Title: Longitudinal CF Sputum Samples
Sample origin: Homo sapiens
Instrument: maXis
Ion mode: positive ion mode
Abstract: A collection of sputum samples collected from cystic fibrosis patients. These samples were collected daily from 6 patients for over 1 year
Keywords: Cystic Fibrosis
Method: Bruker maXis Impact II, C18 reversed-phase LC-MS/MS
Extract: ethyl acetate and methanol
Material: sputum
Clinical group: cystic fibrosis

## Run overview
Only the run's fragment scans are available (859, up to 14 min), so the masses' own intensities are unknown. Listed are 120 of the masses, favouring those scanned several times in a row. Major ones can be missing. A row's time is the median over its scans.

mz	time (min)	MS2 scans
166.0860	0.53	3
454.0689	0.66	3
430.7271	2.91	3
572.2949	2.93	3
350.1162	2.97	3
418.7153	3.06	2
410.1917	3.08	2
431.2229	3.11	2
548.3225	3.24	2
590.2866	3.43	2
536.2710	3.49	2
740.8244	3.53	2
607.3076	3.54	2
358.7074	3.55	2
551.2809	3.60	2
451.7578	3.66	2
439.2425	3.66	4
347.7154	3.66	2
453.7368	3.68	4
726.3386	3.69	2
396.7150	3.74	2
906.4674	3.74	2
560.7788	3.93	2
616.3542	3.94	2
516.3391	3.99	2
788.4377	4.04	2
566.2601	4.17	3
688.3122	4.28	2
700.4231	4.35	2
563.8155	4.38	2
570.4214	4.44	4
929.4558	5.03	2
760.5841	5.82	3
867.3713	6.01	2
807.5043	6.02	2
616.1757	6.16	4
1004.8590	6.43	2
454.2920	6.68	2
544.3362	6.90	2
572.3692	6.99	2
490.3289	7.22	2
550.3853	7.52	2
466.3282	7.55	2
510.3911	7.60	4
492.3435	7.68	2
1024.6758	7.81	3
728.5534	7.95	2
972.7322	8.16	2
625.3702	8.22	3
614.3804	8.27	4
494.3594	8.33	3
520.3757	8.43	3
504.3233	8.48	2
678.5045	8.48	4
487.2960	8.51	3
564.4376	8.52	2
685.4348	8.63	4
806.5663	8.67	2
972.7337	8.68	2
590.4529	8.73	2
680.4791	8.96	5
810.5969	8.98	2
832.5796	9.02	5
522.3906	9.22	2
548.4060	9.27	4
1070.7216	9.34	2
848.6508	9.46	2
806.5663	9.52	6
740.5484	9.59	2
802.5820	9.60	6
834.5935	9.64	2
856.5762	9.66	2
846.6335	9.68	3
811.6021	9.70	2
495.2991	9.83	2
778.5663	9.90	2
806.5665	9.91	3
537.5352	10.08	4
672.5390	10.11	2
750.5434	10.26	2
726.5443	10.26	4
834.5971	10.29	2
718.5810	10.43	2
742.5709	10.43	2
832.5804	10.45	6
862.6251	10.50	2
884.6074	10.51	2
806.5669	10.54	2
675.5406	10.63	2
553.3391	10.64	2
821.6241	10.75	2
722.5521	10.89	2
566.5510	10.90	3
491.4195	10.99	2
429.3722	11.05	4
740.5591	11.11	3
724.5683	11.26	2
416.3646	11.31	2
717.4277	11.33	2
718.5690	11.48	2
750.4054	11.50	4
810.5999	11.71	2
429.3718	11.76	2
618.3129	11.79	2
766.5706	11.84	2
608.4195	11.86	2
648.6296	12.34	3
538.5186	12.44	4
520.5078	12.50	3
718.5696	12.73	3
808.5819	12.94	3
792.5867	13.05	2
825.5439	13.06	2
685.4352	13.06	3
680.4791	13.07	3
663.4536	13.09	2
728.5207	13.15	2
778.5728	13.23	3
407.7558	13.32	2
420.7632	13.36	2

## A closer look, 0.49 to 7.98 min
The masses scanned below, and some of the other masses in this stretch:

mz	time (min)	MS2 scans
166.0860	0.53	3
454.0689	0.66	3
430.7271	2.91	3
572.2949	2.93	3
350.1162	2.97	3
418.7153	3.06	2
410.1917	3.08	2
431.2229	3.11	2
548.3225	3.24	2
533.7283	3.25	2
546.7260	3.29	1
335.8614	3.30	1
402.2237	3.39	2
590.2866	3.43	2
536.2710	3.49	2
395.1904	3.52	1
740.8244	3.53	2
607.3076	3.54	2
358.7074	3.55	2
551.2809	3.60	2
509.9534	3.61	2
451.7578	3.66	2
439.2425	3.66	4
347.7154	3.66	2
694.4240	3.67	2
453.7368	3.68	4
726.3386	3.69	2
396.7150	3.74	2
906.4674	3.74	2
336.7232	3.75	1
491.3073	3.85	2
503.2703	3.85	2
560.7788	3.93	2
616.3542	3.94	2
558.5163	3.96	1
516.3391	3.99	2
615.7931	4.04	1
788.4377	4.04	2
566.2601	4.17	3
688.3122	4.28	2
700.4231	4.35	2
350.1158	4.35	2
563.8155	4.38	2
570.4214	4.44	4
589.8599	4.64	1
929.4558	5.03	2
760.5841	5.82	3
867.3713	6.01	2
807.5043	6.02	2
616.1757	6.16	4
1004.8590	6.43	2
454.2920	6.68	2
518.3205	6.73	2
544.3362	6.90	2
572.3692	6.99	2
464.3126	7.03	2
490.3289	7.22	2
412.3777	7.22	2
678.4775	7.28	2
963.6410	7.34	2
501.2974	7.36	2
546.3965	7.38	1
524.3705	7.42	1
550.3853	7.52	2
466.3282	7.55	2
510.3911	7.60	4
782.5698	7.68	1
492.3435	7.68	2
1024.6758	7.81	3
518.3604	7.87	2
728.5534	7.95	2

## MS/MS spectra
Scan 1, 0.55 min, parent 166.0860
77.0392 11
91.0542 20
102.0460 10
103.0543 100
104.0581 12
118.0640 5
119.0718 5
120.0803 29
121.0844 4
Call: [M+H]+ of C9H11NO2. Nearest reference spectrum Phenylalanine, c1cccc(CC(N)C(=O)O)c1; the fit is partial, so an isomer is as likely. (Organic acids and derivatives > Carboxylic acids and derivatives).
Assigned peaks: 77.0392: C6H5+ (loss of C3H7NO2); 91.0542: C7H7+ (loss of C2H5NO2); 103.0543: C8H7+ (loss of CH5NO2); 120.0803: C8H10N+ (loss of CH2O2)

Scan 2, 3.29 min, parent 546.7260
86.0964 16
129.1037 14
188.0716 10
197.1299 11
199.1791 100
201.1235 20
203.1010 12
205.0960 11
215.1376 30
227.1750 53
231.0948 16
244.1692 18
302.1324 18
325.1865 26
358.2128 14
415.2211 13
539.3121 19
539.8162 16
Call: Small ions: 86.0964 C5H12N+. Commonly read as 86.0964 (leucine or isoleucine immonium), though other structures fit. No confident formula. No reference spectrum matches.

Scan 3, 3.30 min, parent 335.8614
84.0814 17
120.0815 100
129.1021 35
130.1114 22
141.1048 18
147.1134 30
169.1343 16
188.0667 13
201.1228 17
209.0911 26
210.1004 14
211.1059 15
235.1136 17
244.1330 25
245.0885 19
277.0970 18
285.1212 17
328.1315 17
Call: Small ions: 129.1021 C6H13N2O+. No confident formula. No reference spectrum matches.

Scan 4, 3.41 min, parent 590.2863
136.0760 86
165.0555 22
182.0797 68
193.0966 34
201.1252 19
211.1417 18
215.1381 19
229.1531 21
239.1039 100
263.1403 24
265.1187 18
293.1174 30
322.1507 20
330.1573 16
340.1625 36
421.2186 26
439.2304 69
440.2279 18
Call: Small ions: 136.0760 C8H10NO+. Commonly read as 136.0760 (tyrosine immonium), though other structures fit. No confident formula. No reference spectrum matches.

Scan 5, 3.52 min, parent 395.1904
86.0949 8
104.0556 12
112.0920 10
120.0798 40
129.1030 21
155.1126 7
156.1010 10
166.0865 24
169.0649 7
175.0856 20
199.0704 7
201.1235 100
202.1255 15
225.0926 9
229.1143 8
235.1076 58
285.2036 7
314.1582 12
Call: Small ions: 166.0865 C9H12NO2+. No confident formula. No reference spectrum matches.

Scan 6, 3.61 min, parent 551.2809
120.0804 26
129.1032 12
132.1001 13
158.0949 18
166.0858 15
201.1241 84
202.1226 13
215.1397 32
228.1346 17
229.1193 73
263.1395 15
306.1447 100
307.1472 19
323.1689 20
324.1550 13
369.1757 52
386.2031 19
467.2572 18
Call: Likely formula C25H38N6O8 ([M+H]+, ion C25H39N6O8+). Confidence 0.92.
Assigned peaks: 120.0804: C8H10N+; 166.0858: C9H12NO2+; 201.1241: C9H17N2O3+; 202.1226: C13H16NO+; 215.1397: C10H19N2O3+; 228.1346: C10H18N3O3+; 229.1193: C11H13N6+; 263.1395: C14H19N2O3+; 306.1447: C15H20N3O4+; 323.1689: C14H27O8+; 324.1550: C15H22N3O5+; 369.1757: C16H25N4O6+ (loss of C9H14N2O2); 386.2031: C16H28N5O6+ (loss of C9H11NO2)

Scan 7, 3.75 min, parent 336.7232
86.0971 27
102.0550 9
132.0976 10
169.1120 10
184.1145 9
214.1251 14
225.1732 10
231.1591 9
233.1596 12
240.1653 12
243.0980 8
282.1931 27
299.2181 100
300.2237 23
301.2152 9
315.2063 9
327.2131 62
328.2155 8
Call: Small ions: 102.0550 C4H8NO2+. No confident formula. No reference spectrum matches.

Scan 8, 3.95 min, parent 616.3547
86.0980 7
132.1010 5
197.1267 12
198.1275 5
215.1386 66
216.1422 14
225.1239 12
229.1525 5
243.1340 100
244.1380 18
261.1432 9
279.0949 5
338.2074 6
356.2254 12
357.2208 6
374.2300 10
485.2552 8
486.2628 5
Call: Likely formula C28H49N5O10 ([M+H]+, ion C28H50N5O10+). Confidence 0.96.
Assigned peaks: 132.1010: C6H14NO2+; 197.1267: C8H15N5O+•; 215.1386: C10H19N2O3+; 225.1239: C11H17N2O3+; 243.1340: C11H19N2O4+; 338.2074: C17H28N3O4+

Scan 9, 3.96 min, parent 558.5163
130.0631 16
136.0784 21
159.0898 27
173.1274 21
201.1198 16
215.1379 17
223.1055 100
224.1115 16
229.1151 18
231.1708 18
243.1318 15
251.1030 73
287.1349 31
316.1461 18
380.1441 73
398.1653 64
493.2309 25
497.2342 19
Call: No confident formula. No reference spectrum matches.

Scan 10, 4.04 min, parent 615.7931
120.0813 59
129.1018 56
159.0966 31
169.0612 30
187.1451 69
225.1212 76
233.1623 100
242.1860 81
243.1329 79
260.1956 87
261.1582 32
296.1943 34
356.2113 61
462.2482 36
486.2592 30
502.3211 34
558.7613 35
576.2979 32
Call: Small ions: 169.0612 C7H9N2O3+, 129.1018 C6H13N2O+. No confident formula. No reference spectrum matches.

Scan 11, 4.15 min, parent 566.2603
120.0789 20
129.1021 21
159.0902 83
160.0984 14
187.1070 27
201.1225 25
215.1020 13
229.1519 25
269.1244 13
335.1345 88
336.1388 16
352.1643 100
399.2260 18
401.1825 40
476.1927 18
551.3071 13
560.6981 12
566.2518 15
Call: Composition C29H36N5O7+; not identified further. Confidence 0.90.
Chance of each structure for C29H35N5O7 [M+H]+: CC(C)C(NC(=O)C(N)CC(=O)O)C(=O)NC(Cc1c[nH]c2ccccc12)C(=O)NC(Cc1ccccc1)C(=O)O (in silico), p=0.11; CC(C)C(NC(=O)C(Cc1c[nH]c2ccccc12)NC(=O)C(N)Cc1ccccc1)C(=O)NC(CC(=O)O)C(=O)O, p=0.05; CC(C)C(NC(=O)C(N)CC(=O)O)C(=O)NC(Cc1ccccc1)C(=O)NC(Cc1c[nH]c2ccccc12)C(=O)O (in silico), p=0.03; other, p=0.81
Assigned peaks: 129.1021: C6H13N2O+; 187.1070: C8H15N2O3+; 201.1225: C9H17N2O3+; 215.1020: C9H15N2O4+; 269.1244: C11H17N4O4+; 335.1345: C15H19N4O5+; 352.1643: C20H22N3O3+; 401.1825: C20H25N4O5+ (loss of C9H11NO2); 476.1927: C25H26N5O5+ (loss of C4H10O2)

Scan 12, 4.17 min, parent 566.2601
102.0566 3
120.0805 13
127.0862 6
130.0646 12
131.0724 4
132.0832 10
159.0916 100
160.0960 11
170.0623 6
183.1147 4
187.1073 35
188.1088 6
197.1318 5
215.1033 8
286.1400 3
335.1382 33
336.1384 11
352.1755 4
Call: Likely formula C29H35N5O7 ([M+H]+, ion C29H36N5O7+). Confidence 0.93. Class: Polypeptides.
Chance of each structure for C29H35N5O7 [M+H]+: CC(C)C(NC(=O)C(N)CC(=O)O)C(=O)NC(Cc1c[nH]c2ccccc12)C(=O)NC(Cc1ccccc1)C(=O)O (in silico), p=0.13; CC(C)C(N)C(=O)NC(CC(=O)O)C(=O)NC(Cc1c[nH]c2ccccc12)C(=O)NC(Cc1ccccc1)C(=O)O (in silico), p=0.05; other, p=0.82
Assigned peaks: 120.0805: C8H10N+; 127.0862: C6H11N2O+; 130.0646: C9H8N+; 159.0916: C10H11N2+; 187.1073: C8H15N2O3+; 197.1318: C15H17+; 215.1033: C9H15N2O4+; 335.1382: C20H19N2O3+

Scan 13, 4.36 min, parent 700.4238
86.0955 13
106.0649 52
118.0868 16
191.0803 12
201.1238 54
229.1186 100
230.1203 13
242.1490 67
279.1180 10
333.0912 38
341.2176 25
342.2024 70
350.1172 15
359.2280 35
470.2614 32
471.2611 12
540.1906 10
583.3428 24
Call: Composition C32H58N7O10+; not identified further. Confidence 0.96. Class: Carboxylic acids and derivatives.
Assigned peaks: 86.0955: C5H12N+; 106.0649: C7H8N+; 118.0868: C5H12NO2+; 191.0803: C8H9N5O+•; 201.1238: C9H17N2O3+; 242.1490: C11H20N3O3+; 279.1180: C10H19N2O7+; 333.0912: C24H13O2+; 350.1172: C24H16NO2+; 359.2280: C16H31N4O5+; 470.2614: C21H36N5O7+; 583.3428: C27H47N6O8+ (loss of C5H11NO2)

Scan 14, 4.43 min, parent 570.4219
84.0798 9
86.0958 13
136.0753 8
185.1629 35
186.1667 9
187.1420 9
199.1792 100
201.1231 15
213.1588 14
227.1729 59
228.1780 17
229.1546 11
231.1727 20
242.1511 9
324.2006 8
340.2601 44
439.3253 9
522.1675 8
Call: Likely formula C29H55N5O6 ([M+H]+, ion C29H56N5O6+). Confidence 0.92.
Assigned peaks: 84.0798: C5H10N+; 86.0958: C5H12N+; 136.0753: C8H10NO+; 201.1231: C9H17N2O3+; 213.1588: C11H21N2O2+; 229.1546: C11H21N2O3+; 231.1727: C14H21N3+•; 340.2601: C18H34N3O3+

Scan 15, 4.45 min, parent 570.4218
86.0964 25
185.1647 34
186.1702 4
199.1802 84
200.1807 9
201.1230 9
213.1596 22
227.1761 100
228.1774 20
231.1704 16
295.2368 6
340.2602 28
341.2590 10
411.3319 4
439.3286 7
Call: Likely formula C29H55N5O6 ([M+H]+, ion C29H56N5O6+). Confidence 0.97.
Assigned peaks: 86.0964: C5H12N+; 185.1647: C10H21N2O+; 199.1802: C11H23N2O+; 201.1230: C9H17N2O3+; 213.1596: C11H21N2O2+; 227.1761: C12H23N2O2+; 231.1704: C11H23N2O3+; 340.2602: C18H34N3O3+; 439.3286: C23H43N4O4+ (loss of C6H13NO2)

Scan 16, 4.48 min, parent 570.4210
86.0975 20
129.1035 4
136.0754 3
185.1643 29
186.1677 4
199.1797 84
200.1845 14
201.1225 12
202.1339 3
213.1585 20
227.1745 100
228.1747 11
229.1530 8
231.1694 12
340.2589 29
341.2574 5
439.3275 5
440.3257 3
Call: Likely formula C29H55N5O6 ([M+H]+, ion C29H56N5O6+). Confidence 0.94.
Assigned peaks: 185.1643: C10H21N2O+; 199.1797: C11H23N2O+; 201.1225: C9H17N2O3+; 227.1745: C12H23N2O2+; 228.1747: C16H22N+; 231.1694: C11H23N2O3+; 340.2589: C18H34N3O3+; 439.3275: C23H43N4O4+ (loss of C6H13NO2)

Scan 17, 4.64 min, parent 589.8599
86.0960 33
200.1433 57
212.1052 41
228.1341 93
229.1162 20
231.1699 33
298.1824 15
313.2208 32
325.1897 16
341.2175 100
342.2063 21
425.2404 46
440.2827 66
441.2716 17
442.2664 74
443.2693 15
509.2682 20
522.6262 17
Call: Small ions: 86.0960 C5H12N+. Commonly read as 86.0960 (leucine or isoleucine immonium), though other structures fit. No confident formula. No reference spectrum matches.

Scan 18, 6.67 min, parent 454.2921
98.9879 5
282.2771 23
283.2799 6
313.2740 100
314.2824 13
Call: Fragments are those of a lysophosphatidylethanolamine. Mass fits LPE 16:0, C21H44NO7P, as [M+H]+.
Assigned peaks: 313.2740: C19H37O3+ (loss of C2H8NO4P)

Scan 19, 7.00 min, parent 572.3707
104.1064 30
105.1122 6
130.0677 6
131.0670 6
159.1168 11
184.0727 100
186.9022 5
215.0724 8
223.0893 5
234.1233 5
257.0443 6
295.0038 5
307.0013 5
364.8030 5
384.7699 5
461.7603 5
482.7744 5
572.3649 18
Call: lysophosphatidylcholine; LPC 22:4; C30H54NO7P; [M+H]+.
Assigned peaks: 104.1064: C5H14NO+; 159.1168: C12H15+; 572.3649: C30H55NO7P+ (precursor)

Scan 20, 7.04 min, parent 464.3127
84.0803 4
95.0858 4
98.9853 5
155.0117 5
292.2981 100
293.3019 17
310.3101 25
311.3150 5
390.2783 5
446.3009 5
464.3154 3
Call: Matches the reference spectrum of LPE O-18:2: C23H46NO6P, ion [M+H]+.
Assigned peaks: 310.3101: C20H40NO+ (loss of C3H7O5P); 464.3154: C23H47NO6P+ (precursor)

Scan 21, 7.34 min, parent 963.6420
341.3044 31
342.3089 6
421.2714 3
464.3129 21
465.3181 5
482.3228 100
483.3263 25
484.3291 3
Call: Composition C46H97N2O14P2+; not identified further. Confidence 0.95. Class: Glycerophospholipids.
Assigned peaks: 341.3044: C21H41O3+; 464.3129: C23H47NO6P+; 482.3228: C23H49NO7P+

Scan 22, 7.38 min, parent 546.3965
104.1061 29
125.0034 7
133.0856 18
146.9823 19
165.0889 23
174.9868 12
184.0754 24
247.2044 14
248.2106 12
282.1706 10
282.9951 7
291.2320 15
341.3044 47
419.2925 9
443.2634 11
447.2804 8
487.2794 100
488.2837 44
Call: Composition C29H56NO8+; not identified further. A better scan would help confirm this. Some main peaks are unassigned, so the spectrum may be mixed.

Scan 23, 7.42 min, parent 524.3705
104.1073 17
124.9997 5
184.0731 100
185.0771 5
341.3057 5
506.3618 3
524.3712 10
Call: Lipid: LPC 18:0 (C26H54NO7P, [M+H]+).
Assigned peaks: 104.1073: C5H14NO+; 124.9997: C2H6O4P+; 341.3057: C21H41O3+ (loss of C5H14NO4P); 524.3712: C26H55NO7P+ (precursor)

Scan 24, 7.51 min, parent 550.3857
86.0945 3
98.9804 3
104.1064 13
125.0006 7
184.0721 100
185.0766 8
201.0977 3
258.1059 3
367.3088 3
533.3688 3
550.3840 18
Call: lysophosphatidylcholine; LPC 20:1; C28H56NO7P; [M+H]+. Double-bond position and branching are not determined.
Assigned peaks: 104.1064: C5H14NO+; 125.0006: C2H6O4P+; 550.3840: C28H57NO7P+ (precursor)

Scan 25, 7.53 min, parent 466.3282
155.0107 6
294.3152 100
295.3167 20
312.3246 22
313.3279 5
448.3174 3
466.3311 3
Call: Likely formula C23H48NO6P ([M+H]+, ion C23H49NO6P+). Confidence 0.98. Class: Glycerophospholipids.
Chance of each structure for C23H48NO6P [M+H]+: CCCCCCCCC=CCCCCCCCCNCCOP(=O)(O)OCC(O)CO (in silico), p=0.09; other, p=0.91
Assigned peaks: 155.0107: C3H8O5P+; 294.3152: C20H40N+ (loss of C3H9O6P); 466.3311: C23H49NO6P+ (precursor)

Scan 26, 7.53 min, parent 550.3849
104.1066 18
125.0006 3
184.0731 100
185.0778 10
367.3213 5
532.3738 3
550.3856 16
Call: LPC 20:1, C28H56NO7P, [M+H]+; lysophosphatidylcholine by its class-specific fragments.
Assigned peaks: 104.1066: C5H14NO+; 367.3213: C23H43O3+ (loss of C5H14NO4P); 550.3856: C28H57NO7P+ (precursor)

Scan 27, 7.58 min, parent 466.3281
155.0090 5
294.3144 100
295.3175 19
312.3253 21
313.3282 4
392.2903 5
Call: Likely formula C23H48NO6P ([M+H]+, ion C23H49NO6P+). Confidence 0.98. Class: Glycerophospholipids.
Chance of each structure for C23H48NO6P [M+H]+: CCCCCCCCC=CCCCCCCCCNCCOP(=O)(O)OCC(O)CO (in silico), p=0.09; other, p=0.91
Assigned peaks: 294.3144: C20H40N+ (loss of C3H9O6P); 312.3253: C20H42NO+ (loss of C3H7O5P)

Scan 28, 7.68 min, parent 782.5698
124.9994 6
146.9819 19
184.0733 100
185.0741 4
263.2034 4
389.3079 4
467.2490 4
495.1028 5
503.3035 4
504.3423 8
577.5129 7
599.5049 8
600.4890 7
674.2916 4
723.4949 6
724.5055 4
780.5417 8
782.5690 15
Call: Best ion formula, uncertain: C44H81NO8P+. Confidence 0.58. Class: Glycerophospholipids.
Assigned peaks: 124.9994: C2H6O4P+; 723.4949: C41H72O8P+ (loss of C3H9N); 782.5690: C44H81NO8P+ (precursor)

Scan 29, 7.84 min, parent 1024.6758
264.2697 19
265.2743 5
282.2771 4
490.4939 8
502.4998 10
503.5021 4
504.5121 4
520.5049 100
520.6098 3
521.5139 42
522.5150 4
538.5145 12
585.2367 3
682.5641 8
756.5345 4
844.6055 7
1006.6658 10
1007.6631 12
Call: Composition C52H98NO18+; not identified further. Some main peaks are unassigned, so the spectrum may be mixed.

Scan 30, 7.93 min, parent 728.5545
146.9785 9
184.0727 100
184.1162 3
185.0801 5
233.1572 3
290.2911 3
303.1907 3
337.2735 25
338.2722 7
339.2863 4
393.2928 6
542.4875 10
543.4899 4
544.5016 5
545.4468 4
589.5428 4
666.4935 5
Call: Composition C41H79NO7P+; not identified further. Confidence 0.94. Class: Glycerophospholipids.
Assigned peaks: 185.0801: C9H13O4+; 337.2735: C21H37O3+

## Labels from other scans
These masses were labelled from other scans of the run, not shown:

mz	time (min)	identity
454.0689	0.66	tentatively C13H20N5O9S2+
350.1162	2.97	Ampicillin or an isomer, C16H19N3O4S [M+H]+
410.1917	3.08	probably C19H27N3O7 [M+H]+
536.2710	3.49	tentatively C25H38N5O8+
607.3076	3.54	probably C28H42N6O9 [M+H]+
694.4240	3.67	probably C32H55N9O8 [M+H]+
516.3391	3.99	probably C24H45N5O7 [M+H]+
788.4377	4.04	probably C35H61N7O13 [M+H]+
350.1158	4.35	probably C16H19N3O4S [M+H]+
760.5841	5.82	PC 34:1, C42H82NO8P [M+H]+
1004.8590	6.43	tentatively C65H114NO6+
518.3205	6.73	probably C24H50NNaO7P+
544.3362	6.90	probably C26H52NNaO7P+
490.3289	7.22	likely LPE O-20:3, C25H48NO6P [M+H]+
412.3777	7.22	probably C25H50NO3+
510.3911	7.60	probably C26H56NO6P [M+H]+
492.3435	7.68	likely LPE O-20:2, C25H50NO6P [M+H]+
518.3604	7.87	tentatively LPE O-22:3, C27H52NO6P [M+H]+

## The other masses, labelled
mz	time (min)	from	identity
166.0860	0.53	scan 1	tentatively Phenylalanine or an isomer, C9H11NO2 [M+H]+
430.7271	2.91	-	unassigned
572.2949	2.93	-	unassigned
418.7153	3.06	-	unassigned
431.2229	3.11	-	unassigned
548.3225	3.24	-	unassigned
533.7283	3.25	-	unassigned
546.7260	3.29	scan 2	unassigned
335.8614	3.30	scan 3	unassigned
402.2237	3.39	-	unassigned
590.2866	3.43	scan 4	unassigned
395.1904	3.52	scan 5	unassigned
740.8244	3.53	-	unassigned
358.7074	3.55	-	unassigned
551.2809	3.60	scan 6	probably C25H38N6O8 [M+H]+
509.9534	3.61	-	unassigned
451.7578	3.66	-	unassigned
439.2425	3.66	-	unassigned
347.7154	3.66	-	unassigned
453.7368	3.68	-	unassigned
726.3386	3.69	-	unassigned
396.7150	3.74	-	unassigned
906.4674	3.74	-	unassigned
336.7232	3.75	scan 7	unassigned
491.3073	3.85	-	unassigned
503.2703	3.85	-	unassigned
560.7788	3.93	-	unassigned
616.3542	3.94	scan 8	probably C28H49N5O10 [M+H]+
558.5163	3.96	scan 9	unassigned
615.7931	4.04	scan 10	unassigned
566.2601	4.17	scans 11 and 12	probably C29H35N5O7 [M+H]+
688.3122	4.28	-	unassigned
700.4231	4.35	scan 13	C32H58N7O10+
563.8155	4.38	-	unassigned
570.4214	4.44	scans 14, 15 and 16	probably C29H55N5O6 [M+H]+
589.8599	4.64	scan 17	unassigned
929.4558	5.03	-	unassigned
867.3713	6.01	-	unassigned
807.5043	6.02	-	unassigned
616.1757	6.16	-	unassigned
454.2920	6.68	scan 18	LPE 16:0, C21H44NO7P [M+H]+
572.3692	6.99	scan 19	LPC 22:4, C30H54NO7P [M+H]+
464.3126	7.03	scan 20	putatively LPE O-18:2, C23H46NO6P [M+H]+
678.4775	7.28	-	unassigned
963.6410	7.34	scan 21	C46H97N2O14P2+
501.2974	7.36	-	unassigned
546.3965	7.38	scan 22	probably C29H56NO8+ (the spectrum may be mixed)
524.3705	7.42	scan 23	LPC 18:0, C26H54NO7P [M+H]+
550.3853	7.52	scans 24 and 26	LPC 20:1, C28H56NO7P [M+H]+
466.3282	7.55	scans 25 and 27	probably C23H48NO6P [M+H]+
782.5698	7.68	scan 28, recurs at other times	tentatively C44H81NO8P+ (perhaps background, or a peak's tail)
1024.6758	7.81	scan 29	probably C52H98NO18+ (the spectrum may be mixed)
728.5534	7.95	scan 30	C41H79NO7P+